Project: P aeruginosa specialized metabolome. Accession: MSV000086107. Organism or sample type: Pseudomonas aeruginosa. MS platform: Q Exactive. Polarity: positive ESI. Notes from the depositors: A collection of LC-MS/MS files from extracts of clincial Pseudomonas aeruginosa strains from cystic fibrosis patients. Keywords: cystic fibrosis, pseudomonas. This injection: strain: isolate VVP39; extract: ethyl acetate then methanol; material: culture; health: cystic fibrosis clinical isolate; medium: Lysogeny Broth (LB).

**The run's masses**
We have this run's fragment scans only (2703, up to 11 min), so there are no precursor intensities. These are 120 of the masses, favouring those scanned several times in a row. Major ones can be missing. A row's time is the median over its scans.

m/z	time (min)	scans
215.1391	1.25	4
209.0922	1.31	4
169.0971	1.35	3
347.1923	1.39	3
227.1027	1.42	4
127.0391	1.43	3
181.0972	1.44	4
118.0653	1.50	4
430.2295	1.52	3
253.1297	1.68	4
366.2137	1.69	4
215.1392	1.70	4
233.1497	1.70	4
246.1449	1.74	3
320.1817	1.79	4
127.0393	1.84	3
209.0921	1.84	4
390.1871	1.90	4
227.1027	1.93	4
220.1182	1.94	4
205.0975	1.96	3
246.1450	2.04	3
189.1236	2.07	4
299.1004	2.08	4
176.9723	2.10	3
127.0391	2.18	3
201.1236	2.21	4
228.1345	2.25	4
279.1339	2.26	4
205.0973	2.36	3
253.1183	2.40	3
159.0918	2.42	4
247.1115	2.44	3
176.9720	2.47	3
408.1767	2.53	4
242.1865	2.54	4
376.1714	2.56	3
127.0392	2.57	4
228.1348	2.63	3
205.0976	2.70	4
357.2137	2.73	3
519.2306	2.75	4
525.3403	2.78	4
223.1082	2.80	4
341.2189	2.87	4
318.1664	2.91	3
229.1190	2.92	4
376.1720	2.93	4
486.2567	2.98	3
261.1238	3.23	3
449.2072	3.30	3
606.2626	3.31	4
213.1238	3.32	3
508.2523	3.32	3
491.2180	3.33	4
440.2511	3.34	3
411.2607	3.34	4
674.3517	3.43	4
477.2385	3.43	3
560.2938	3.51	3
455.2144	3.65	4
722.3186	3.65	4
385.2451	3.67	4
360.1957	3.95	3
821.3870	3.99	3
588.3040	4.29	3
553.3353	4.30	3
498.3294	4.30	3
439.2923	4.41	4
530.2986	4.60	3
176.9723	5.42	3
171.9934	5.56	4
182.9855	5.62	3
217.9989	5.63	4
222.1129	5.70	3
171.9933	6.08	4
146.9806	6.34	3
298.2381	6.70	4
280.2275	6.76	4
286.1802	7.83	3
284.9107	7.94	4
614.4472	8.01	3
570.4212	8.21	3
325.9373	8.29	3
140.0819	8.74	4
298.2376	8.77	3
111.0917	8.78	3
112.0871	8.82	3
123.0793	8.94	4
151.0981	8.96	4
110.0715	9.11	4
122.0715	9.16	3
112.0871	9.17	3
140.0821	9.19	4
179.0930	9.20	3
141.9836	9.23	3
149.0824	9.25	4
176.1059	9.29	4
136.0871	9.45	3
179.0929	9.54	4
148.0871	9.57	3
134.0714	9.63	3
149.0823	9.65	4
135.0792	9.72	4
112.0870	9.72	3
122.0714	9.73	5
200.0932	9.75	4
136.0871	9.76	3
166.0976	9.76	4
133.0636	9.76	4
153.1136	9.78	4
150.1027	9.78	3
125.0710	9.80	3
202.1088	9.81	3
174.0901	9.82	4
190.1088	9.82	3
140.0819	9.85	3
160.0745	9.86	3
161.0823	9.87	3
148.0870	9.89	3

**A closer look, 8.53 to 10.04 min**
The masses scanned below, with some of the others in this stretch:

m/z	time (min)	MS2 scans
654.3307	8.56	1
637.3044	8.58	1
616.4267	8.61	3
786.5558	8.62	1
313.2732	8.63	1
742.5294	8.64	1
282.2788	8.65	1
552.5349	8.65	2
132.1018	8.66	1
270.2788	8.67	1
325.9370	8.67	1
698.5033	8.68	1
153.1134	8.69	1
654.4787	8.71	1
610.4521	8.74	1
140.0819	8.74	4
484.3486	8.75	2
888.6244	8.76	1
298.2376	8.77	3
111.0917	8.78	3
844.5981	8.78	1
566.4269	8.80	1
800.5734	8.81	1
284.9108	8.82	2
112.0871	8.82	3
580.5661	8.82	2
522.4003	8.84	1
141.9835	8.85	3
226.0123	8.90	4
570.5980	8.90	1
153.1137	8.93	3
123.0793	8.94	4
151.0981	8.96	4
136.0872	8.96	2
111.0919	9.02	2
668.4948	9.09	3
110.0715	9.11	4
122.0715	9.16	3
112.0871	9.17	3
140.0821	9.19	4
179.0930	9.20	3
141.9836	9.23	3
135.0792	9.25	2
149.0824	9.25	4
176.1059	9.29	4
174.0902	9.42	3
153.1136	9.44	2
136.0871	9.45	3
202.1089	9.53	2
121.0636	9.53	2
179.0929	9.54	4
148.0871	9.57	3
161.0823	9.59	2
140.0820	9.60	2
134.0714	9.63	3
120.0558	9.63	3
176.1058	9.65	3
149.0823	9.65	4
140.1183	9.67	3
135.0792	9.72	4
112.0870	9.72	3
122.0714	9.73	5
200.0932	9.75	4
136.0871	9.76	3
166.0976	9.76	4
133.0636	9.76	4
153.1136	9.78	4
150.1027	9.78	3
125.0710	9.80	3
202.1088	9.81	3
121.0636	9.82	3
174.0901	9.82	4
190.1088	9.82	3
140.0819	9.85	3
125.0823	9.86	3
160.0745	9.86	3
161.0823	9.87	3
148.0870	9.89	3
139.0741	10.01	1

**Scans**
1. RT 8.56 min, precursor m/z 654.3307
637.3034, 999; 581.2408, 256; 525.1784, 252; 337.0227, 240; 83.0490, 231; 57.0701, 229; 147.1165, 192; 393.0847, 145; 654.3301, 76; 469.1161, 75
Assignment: [M+NH4]+ of C33H50O8P2; best candidate, uncertain: CC(C)(C)c1ccc(OP2(=O)OCC3(CO2)COP(=O)(Oc2ccc(C(C)(C)C)cc2C(C)(C)C)OC3)c(C(C)(C)C)c1. (p = 0.64).
Assigned peaks:
  57.0701 C4H9+
  83.0490 C5H7O+
  147.1165 C11H15+
  337.0227 C11H15O8P2+
  393.0847 C15H23O8P2+
  469.1161 C21H27O8P2+
  525.1784 C25H35O8P2+
  581.2408 C29H43O8P2+ loss of C4H11N
  637.3034 C33H51O8P2+ loss of NH3
  654.3301 precursor
Structure candidates for C33H50O8P2 [M+NH4]+, most likely first:
  CC(C)(C)c1ccc(OP2(=O)OCC3(CO2)COP(=O)(Oc2ccc(C(C)(C)C)cc2C(C)(C)C)OC3)c(C(C)(C)C)c1 (64%)
  something else (36%)

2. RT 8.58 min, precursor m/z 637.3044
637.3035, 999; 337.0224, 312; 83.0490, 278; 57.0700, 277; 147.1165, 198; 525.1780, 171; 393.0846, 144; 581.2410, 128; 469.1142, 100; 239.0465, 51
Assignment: Appears at about the same time as scan 1, and the two masses fit one molecule, C33H50O8P2, as [M+NH4]+ there and [M+H]+ here. The ion is then C33H51O8P2+.
Assigned peaks:
  57.0700 C4H9+
  83.0490 C5H7O+
  147.1165 C11H15+
  239.0465 C11H12O4P+
  337.0224 C11H15O8P2+
  393.0846 C15H23O8P2+
  525.1780 C25H35O8P2+
  581.2410 C29H43O8P2+ loss of C4H8
  637.3035 precursor

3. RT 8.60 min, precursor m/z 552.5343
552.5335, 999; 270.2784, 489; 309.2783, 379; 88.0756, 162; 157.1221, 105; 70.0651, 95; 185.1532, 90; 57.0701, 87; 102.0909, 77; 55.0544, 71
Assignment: Best ion formula, uncertain: C35H70NO3+. (p = 0.80).
Assigned peaks:
  55.0544 C4H7+
  57.0701 C4H9+
  70.0651 C4H8N+
  88.0756 C4H10NO+
  102.0909 C5H12NO+
  157.1221 C9H17O2+
  185.1532 C11H21O2+
  270.2784 C17H36NO+
  309.2783 C20H37O2+
  552.5335 precursor

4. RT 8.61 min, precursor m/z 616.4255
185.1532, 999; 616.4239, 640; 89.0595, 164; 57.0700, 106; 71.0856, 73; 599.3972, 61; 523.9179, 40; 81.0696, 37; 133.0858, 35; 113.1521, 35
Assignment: [M+NH4]+ of C29H58O12; best candidate, uncertain: CCCCCCCCC(=O)OCCOCCOCCOCCOCCOCCOCCOCCOCCOCCO. (p = 0.69). Class: Fatty Acyls.
Assigned peaks:
  57.0700 C4H9+
  71.0856 C5H11+
  89.0595 C4H9O2+
  185.1532 C11H21O2+
  616.4239 precursor
Structure candidates for C29H58O12 [M+NH4]+, most likely first:
  CCCCCCCCC(=O)OCCOCCOCCOCCOCCOCCOCCOCCOCCOCCO (69%)
  something else (31%)

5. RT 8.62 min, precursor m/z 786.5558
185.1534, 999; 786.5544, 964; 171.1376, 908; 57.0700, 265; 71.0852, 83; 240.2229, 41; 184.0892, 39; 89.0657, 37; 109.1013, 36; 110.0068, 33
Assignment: [M+NH4]+ of C39H76O14, probably CCCCCCCCC(=O)OCCOCCOCCOCCOCCOCCOCCOCCOCCOCCOCCOC(=O)CCCCCCC. (p = 0.79).
Assigned peaks:
  57.0700 C4H9+ (piece *CCCC)
  71.0852 C5H11+ (piece *CCCCC)
  171.1376 C10H19O2+
  185.1534 C11H21O2+ (piece *CCOC(=O)CCCCCCCC)
  786.5544 precursor
Structure candidates for C39H76O14 [M+NH4]+, most likely first:
  CCCCCCCCC(=O)OCCOCCOCCOCCOCCOCCOCCOCCOCCOCCOCCOC(=O)CCCCCCC (79%)
  CCCCCCCCC(=O)OCCOCCOCCOCCOCCOCCOCCOCCOCCOCCOCCOC(=O)C(CC)CCCC (5%)
  something else (16%)

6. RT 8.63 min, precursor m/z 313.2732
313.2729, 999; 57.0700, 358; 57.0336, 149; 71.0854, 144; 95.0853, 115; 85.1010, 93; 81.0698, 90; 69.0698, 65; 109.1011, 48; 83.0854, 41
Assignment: Probably MG 16:0, C19H38O4, as [M+H-H2O]+. (p = 0.89).
Assigned peaks:
  57.0336 C3H5O+
  57.0700 C4H9+
  69.0698 C5H9+
  71.0854 C5H11+
  81.0698 C6H9+
  83.0854 C6H11+
  85.1010 C6H13+
  95.0853 C7H11+
  109.1011 C8H13+
  313.2729 precursor

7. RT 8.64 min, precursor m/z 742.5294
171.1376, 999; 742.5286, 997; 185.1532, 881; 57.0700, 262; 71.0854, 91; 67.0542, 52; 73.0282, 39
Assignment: [M+NH4]+ of C37H72O13, probably CCCCCCCCC(=O)OCCOCCOCCOCCOCCOCCOCCOCCOCCOCCOC(=O)CCCCCCC. (p = 0.75). Class: Glycerolipids.
Assigned peaks:
  57.0700 C4H9+ (piece *CCCC)
  67.0542 C5H7+
  71.0854 C5H11+ (piece *CCCCC)
  171.1376 C10H19O2+
  185.1532 C11H21O2+ (piece *CCOC(=O)CCCCCCCC)
  742.5286 precursor
Structure candidates for C37H72O13 [M+NH4]+, most likely first:
  CCCCCCCCC(=O)OCCOCCOCCOCCOCCOCCOCCOCCOCCOCCOC(=O)CCCCCCC (75%)
  CCCCCCCCC(=O)OCCOCCOCCOCCOCCOCCOCCOCCOCCOCCOC(=O)C(CC)CCCC (4%)
  something else (21%)

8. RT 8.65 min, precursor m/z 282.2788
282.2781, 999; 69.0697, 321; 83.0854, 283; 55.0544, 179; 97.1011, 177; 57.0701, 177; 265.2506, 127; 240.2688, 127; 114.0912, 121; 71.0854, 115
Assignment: Ion formula C18H36NO+; adduct and structure open. (p = 1.00). Class: Fatty Acyls.
Assigned peaks:
  55.0544 C4H7+
  57.0701 C4H9+
  69.0697 C5H9+
  71.0854 C5H11+
  83.0854 C6H11+
  97.1011 C7H13+
  114.0912 C6H12NO+
  240.2688 C16H34N+ loss of C2H2O
  282.2781 precursor

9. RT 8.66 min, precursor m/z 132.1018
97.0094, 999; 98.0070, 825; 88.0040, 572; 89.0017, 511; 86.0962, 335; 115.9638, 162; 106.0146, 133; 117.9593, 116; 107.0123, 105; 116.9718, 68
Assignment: Ion formula C6H14NO2+; adduct and structure open. Some main peaks are unassigned, so the spectrum may be mixed.

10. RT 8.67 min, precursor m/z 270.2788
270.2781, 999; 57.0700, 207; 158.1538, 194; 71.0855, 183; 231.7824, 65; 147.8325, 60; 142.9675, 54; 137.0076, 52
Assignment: Ion formula C17H36NO+; adduct and structure open. Possibly formed in the source. (p = 1.00).
Assigned peaks:
  57.0700 C4H9+
  71.0855 C5H11+
  158.1538 C9H20NO+
  270.2781 precursor

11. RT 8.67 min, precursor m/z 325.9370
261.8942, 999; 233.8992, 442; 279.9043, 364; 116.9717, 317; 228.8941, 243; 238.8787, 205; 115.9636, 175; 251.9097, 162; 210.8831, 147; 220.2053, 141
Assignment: Reads as inorganic or metal-containing ion. (p = 0.80)

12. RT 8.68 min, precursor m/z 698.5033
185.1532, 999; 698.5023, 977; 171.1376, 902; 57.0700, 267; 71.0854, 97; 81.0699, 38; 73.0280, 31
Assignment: [M+NH4]+ of C35H68O12, probably CCCCCCCCC(=O)OCCOCCOCCOCCOCCOCCOCCOCCOCCOC(=O)CCCCCCC. (p = 0.72). Class: Fatty Acyls.
Assigned peaks:
  57.0700 C4H9+ (piece *CCCC)
  71.0854 C5H11+ (piece *CCCCC)
  171.1376 C10H19O2+
  185.1532 C11H21O2+ (piece *CCOC(=O)CCCCCCCC)
  698.5023 precursor
Structure candidates for C35H68O12 [M+NH4]+, most likely first:
  CCCCCCCCC(=O)OCCOCCOCCOCCOCCOCCOCCOCCOCCOC(=O)CCCCCCC (72%)
  CCCCCCCCC(=O)OCCOCCOCCOCCOCCOCCOCCOCCOCCOC(=O)C(CC)CCCC (4%)
  something else (24%)

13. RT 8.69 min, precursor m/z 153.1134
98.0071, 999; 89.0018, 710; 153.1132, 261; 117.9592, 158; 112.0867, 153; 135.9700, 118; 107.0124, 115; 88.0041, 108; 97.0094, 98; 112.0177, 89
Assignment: Best ion formula, uncertain: C7H13N4+. A better scan would help confirm this. Some main peaks are unassigned, so the spectrum may be mixed.

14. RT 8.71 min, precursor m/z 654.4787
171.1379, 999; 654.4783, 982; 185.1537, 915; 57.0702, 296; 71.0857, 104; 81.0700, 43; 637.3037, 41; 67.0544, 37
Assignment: Ion C33H68NO11+, likely [M+NH4]+ of C33H64O11; structure open. (p = 0.98). Class: Fatty Acyls.
Assigned peaks:
  57.0702 C4H9+
  71.0857 C5H11+
  81.0700 C6H9+
  171.1379 C10H19O2+
  185.1537 C11H21O2+
  654.4783 precursor
Structure candidates for C33H64O11 [M+NH4]+, most likely first:
  CCCCCCCCC(=O)OCCOCCOCCOCCOCCOCCOCCOCCOC(=O)CCCCCCC (48%)
  CCCCCCCCC(=O)OCCOCCOCCOCCOCCOCCOCCOCCOC(=O)C(CC)CCCC (9%)
  something else (43%)

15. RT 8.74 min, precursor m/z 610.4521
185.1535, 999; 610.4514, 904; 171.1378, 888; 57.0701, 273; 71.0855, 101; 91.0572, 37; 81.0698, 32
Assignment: [M+NH4]+ of C31H60O10, probably CCCCCCCCC(=O)OCCOCCOCCOCCOCCOCCOCCOC(=O)CCCCCCC. (p = 0.72). Class: Glycerolipids.
Assigned peaks:
  57.0701 C4H9+ (piece *CCCC)
  71.0855 C5H11+ (piece *CCCCC)
  171.1378 C10H19O2+
  185.1535 C11H21O2+ (piece *CCOC(=O)CCCCCCCC)
  610.4514 precursor
Structure candidates for C31H60O10 [M+NH4]+, most likely first:
  CCCCCCCCC(=O)OCCOCCOCCOCCOCCOCCOCCOC(=O)CCCCCCC (72%)
  CCCCCCCCC(=O)OCCOCCOCCOCCOCCOCCOCCOC(=O)C(CC)CCCC (4%)
  something else (24%)

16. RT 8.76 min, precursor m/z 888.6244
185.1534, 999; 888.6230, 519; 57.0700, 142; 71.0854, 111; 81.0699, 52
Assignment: Ion C44H90NO16+, likely [M+NH4]+ of C44H86O16; structure open. (p = 0.92).
Assigned peaks:
  57.0700 C4H9+
  71.0854 C5H11+
  81.0699 C6H9+
  185.1534 C11H21O2+
  888.6230 precursor
Structure candidates for C44H86O16 [M+NH4]+, most likely first:
  CCCCCCCCC(=O)OCCOCCOCCOCCOCCOCCOCCOCCOCCOCCOCCOCCOCCOC(=O)CCCCCCCC (in silico) (20%)
  something else (80%)

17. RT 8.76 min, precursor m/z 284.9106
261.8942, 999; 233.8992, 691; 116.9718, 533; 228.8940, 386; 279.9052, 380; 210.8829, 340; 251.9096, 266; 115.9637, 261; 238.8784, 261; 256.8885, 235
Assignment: Reads as inorganic or metal-containing ion. (p = 0.80)

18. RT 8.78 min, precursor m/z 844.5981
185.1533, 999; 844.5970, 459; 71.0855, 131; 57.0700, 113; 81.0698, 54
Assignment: [M+NH4]+ of C42H82O15, probably CCCCCCCCC(=O)OCCOCCOCCOCCOCCOCCOCCOCCOCCOCCOCCOCCOC(=O)CCCCCCCC. (p = 0.72). Class: Glycerolipids.
Assigned peaks:
  57.0700 C4H9+ (piece *CCCC)
  71.0855 C5H11+ (piece *CCCCC)
  81.0698 C6H9+
  185.1533 C11H21O2+ (piece *CCOC(=O)CCCCCCCC)
  844.5970 precursor
Structure candidates for C42H82O15 [M+NH4]+, most likely first:
  CCCCCCCCC(=O)OCCOCCOCCOCCOCCOCCOCCOCCOCCOCCOCCOCCOC(=O)CCCCCCCC (72%)
  something else (28%)

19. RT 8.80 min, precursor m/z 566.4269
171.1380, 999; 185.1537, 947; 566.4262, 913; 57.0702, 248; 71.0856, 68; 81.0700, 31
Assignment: [M+NH4]+ of C29H56O9; best candidate, uncertain: CCCCCCCCC(=O)OCCOCCOCCOCCOCCOCCOC(=O)CCCCCCC. (p = 0.68).
Assigned peaks:
  57.0702 C4H9+
  71.0856 C5H11+
  171.1380 C10H19O2+
  185.1537 C11H21O2+
  566.4262 precursor
Structure candidates for C29H56O9 [M+NH4]+, most likely first:
  CCCCCCCCC(=O)OCCOCCOCCOCCOCCOCCOC(=O)CCCCCCC (68%)
  CCCCCCCCC(=O)OCCOCCOCCOCCOCCOCCOC(=O)C(CC)CCCC (13%)
  something else (19%)

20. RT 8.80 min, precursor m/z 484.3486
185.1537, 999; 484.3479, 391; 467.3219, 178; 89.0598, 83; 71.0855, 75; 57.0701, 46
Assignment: [M+NH4]+ of C23H46O9, probably CCCCCCCCC(=O)OCCOCCOCCOCCOCCOCCOCCO. (p = 0.72). Class: Fatty Acyls.
Assigned peaks:
  57.0701 C4H9+ (piece *CCCC)
  71.0855 C5H11+ (piece *CCCCC)
  89.0598 C4H9O2+ (piece *CCOCCO)
  185.1537 C11H21O2+ (piece *CCOC(=O)CCCCCCCC)
  467.3219 C23H47O9+ loss of NH3
  484.3479 precursor
Structure candidates for C23H46O9 [M+NH4]+, most likely first:
  CCCCCCCCC(=O)OCCOCCOCCOCCOCCOCCOCCO (72%)
  something else (28%)

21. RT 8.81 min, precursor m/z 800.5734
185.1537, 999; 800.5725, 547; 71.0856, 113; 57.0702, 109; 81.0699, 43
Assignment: [M+NH4]+ of C40H78O14; best candidate, uncertain: CCCCCCCCC(=O)OCCOCCOCCOCCOCCOCCOCCOCCOCCOCCOCCOC(=O)CCCCCCCC. (p = 0.54). Class: Glycerolipids.
Assigned peaks:
  57.0702 C4H9+
  71.0856 C5H11+
  81.0699 C6H9+
  185.1537 C11H21O2+
  800.5725 precursor
Structure candidates for C40H78O14 [M+NH4]+, most likely first:
  CCCCCCCCC(=O)OCCOCCOCCOCCOCCOCCOCCOCCOCCOCCOCCOC(=O)CCCCCCCC (54%)
  something else (46%)

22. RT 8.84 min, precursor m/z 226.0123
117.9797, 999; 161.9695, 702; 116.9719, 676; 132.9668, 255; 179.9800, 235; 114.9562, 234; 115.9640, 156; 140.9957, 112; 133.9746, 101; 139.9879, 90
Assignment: Reads as inorganic or metal-containing ion. (p = 0.80)

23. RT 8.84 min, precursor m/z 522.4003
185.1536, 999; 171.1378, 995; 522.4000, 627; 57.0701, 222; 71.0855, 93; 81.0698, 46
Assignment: [M+NH4]+ of C27H52O8, probably CCCCCCCCC(=O)OCCOCCOCCOCCOCCOC(=O)CCCCCCC. (p = 0.75). Class: Glycerolipids.
Assigned peaks:
  57.0701 C4H9+ (piece *CCCC)
  71.0855 C5H11+ (piece *CCCCC)
  81.0698 C6H9+
  171.1378 C10H19O2+
  185.1536 C11H21O2+ (piece *CCOC(=O)CCCCCCCC)
  522.4000 precursor
Structure candidates for C27H52O8 [M+NH4]+, most likely first:
  CCCCCCCCC(=O)OCCOCCOCCOCCOCCOC(=O)CCCCCCC (75%)
  something else (25%)

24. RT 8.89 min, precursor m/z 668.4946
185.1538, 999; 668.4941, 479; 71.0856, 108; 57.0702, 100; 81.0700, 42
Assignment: [M+NH4]+ of C34H66O11, probably CCCCCCCCC(=O)OCCOCCOCCOCCOCCOCCOCCOCCOC(=O)CCCCCCCC. (p = 0.71).
Assigned peaks:
  57.0702 C4H9+ (piece *CCCC)
  71.0856 C5H11+ (piece *CCCCC)
  81.0700 C6H9+
  185.1538 C11H21O2+ (piece *CCOC(=O)CCCCCCCC)
  668.4941 precursor
Structure candidates for C34H66O11 [M+NH4]+, most likely first:
  CCCCCCCCC(=O)OCCOCCOCCOCCOCCOCCOCCOCCOC(=O)CCCCCCCC (71%)
  something else (29%)

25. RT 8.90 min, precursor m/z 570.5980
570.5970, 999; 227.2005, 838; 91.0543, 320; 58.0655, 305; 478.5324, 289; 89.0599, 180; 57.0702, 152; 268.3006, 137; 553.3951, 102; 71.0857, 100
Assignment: Ion formula C40H76N+; adduct and structure open.

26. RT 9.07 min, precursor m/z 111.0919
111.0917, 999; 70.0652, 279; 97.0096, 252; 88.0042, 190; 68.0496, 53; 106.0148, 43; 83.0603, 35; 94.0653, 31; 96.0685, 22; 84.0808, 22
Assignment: Ion formula C6H11N2+; adduct and structure open.

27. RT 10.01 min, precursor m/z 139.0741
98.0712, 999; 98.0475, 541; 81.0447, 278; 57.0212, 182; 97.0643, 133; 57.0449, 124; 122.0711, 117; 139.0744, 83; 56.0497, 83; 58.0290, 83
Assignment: Neutral losses: C2H2O to 97.0643. By mass alone: 122.0711 C6H8N3+, 98.0712 C4H8N3+, 81.0447 C4H5N2+.

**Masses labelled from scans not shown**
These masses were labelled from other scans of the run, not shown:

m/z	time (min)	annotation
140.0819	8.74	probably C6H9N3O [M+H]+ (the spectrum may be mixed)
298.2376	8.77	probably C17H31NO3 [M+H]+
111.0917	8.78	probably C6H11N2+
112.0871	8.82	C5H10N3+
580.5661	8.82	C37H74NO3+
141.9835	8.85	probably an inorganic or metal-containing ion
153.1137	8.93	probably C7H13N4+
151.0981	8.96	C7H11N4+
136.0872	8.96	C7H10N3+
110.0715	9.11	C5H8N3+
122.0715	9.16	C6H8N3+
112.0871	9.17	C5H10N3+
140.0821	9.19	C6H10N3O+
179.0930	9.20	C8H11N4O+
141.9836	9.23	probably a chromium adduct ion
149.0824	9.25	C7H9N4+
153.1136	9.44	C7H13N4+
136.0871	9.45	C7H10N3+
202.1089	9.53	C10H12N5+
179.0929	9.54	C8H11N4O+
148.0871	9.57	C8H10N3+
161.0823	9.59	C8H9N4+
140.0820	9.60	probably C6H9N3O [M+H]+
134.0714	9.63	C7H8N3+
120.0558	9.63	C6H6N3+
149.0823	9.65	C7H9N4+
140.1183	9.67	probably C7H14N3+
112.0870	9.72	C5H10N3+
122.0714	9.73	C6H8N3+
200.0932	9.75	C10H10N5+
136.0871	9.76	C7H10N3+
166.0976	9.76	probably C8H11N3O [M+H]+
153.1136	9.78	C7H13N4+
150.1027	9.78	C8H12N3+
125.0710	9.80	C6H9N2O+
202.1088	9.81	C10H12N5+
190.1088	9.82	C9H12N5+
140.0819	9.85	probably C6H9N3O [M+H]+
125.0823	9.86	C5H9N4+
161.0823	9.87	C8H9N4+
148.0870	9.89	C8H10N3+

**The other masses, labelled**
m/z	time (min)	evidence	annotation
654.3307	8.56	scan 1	tentatively CC(C)(C)c1ccc(OP2(=O)OCC3(CO2)COP(=O)(Oc2ccc(C(C)(C)C)cc2C(C)(C)C)OC3)c(C(C)(C)C)c1, C33H50O8P2 [M+NH4]+, usually a lab contaminant
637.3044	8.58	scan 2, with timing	probably [M+H]+ of the molecule that gives 654.3307 (C33H50O8P2), usually a lab contaminant
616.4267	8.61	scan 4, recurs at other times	tentatively CCCCCCCCC(=O)OCCOCCOCCOCCOCCOCCOCCOCCOCCOCCO, C29H58O12 [M+NH4]+, usually a lab contaminant (perhaps background, or a peak's tail)
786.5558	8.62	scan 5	likely CCCCCCCCC(=O)OCCOCCOCCOCCOCCOCCOCCOCCOCCOCCOCCOC(=O)CCCCCCC, C39H76O14 [M+NH4]+, usually a lab contaminant
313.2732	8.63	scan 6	likely MG 16:0, C19H38O4 [M+H-H2O]+
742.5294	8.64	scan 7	likely CCCCCCCCC(=O)OCCOCCOCCOCCOCCOCCOCCOCCOCCOCCOC(=O)CCCCCCC, C37H72O13 [M+NH4]+, usually a lab contaminant
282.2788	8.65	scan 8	C18H36NO+
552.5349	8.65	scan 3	tentatively C35H70NO3+
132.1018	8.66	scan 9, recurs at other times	probably C6H14NO2+ (the spectrum may be mixed) (perhaps background, or a peak's tail)
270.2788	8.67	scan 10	C17H36NO+
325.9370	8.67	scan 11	probably an inorganic or metal-containing ion
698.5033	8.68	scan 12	likely CCCCCCCCC(=O)OCCOCCOCCOCCOCCOCCOCCOCCOCCOC(=O)CCCCCCC, C35H68O12 [M+NH4]+, usually a lab contaminant
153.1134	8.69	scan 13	tentatively C7H13N4+ (the spectrum may be mixed)
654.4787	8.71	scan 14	probably C33H64O11 [M+NH4]+, in a PEG-type series, so probably a contaminant
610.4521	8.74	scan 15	likely CCCCCCCCC(=O)OCCOCCOCCOCCOCCOCCOCCOC(=O)CCCCCCC, C31H60O10 [M+NH4]+, usually a lab contaminant
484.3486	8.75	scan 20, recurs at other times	likely CCCCCCCCC(=O)OCCOCCOCCOCCOCCOCCOCCO, C23H46O9 [M+NH4]+, usually a lab contaminant (perhaps background, or a peak's tail)
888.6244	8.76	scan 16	probably C44H86O16 [M+NH4]+
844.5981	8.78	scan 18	likely CCCCCCCCC(=O)OCCOCCOCCOCCOCCOCCOCCOCCOCCOCCOCCOCCOC(=O)CCCCCCCC, C42H82O15 [M+NH4]+, usually a lab contaminant
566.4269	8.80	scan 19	tentatively CCCCCCCCC(=O)OCCOCCOCCOCCOCCOCCOC(=O)CCCCCCC, C29H56O9 [M+NH4]+, usually a lab contaminant
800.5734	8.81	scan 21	tentatively CCCCCCCCC(=O)OCCOCCOCCOCCOCCOCCOCCOCCOCCOCCOCCOC(=O)CCCCCCCC, C40H78O14 [M+NH4]+, usually a lab contaminant
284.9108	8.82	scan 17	probably an inorganic or metal-containing ion
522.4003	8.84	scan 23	likely CCCCCCCCC(=O)OCCOCCOCCOCCOCCOC(=O)CCCCCCC, C27H52O8 [M+NH4]+, usually a lab contaminant
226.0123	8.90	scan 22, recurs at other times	probably an inorganic or metal-containing ion (perhaps background, or a peak's tail)
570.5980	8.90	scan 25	probably C40H76N+
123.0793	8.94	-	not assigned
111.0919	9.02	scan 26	probably C6H11N2+
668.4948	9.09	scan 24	likely CCCCCCCCC(=O)OCCOCCOCCOCCOCCOCCOCCOCCOC(=O)CCCCCCCC, C34H66O11 [M+NH4]+, usually a lab contaminant
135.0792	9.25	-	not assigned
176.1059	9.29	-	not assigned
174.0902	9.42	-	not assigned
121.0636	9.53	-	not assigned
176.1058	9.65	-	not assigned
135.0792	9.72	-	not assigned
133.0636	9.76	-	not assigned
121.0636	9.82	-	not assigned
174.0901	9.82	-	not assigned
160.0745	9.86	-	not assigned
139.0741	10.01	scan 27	not assigned

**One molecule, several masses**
- At 8.56 min, 2 masses probably come from one molecule, tentatively CC(C)(C)c1ccc(OP2(=O)OCC3(CO2)COP(=O)(Oc2ccc(C(C)(C)C)cc2C(C)(C)C)OC3)c(C(C)(C)C)c1 (C33H50O8P2), usually a lab contaminant: 654.3307 [M+NH4]+ and 637.3044 [M+H]+.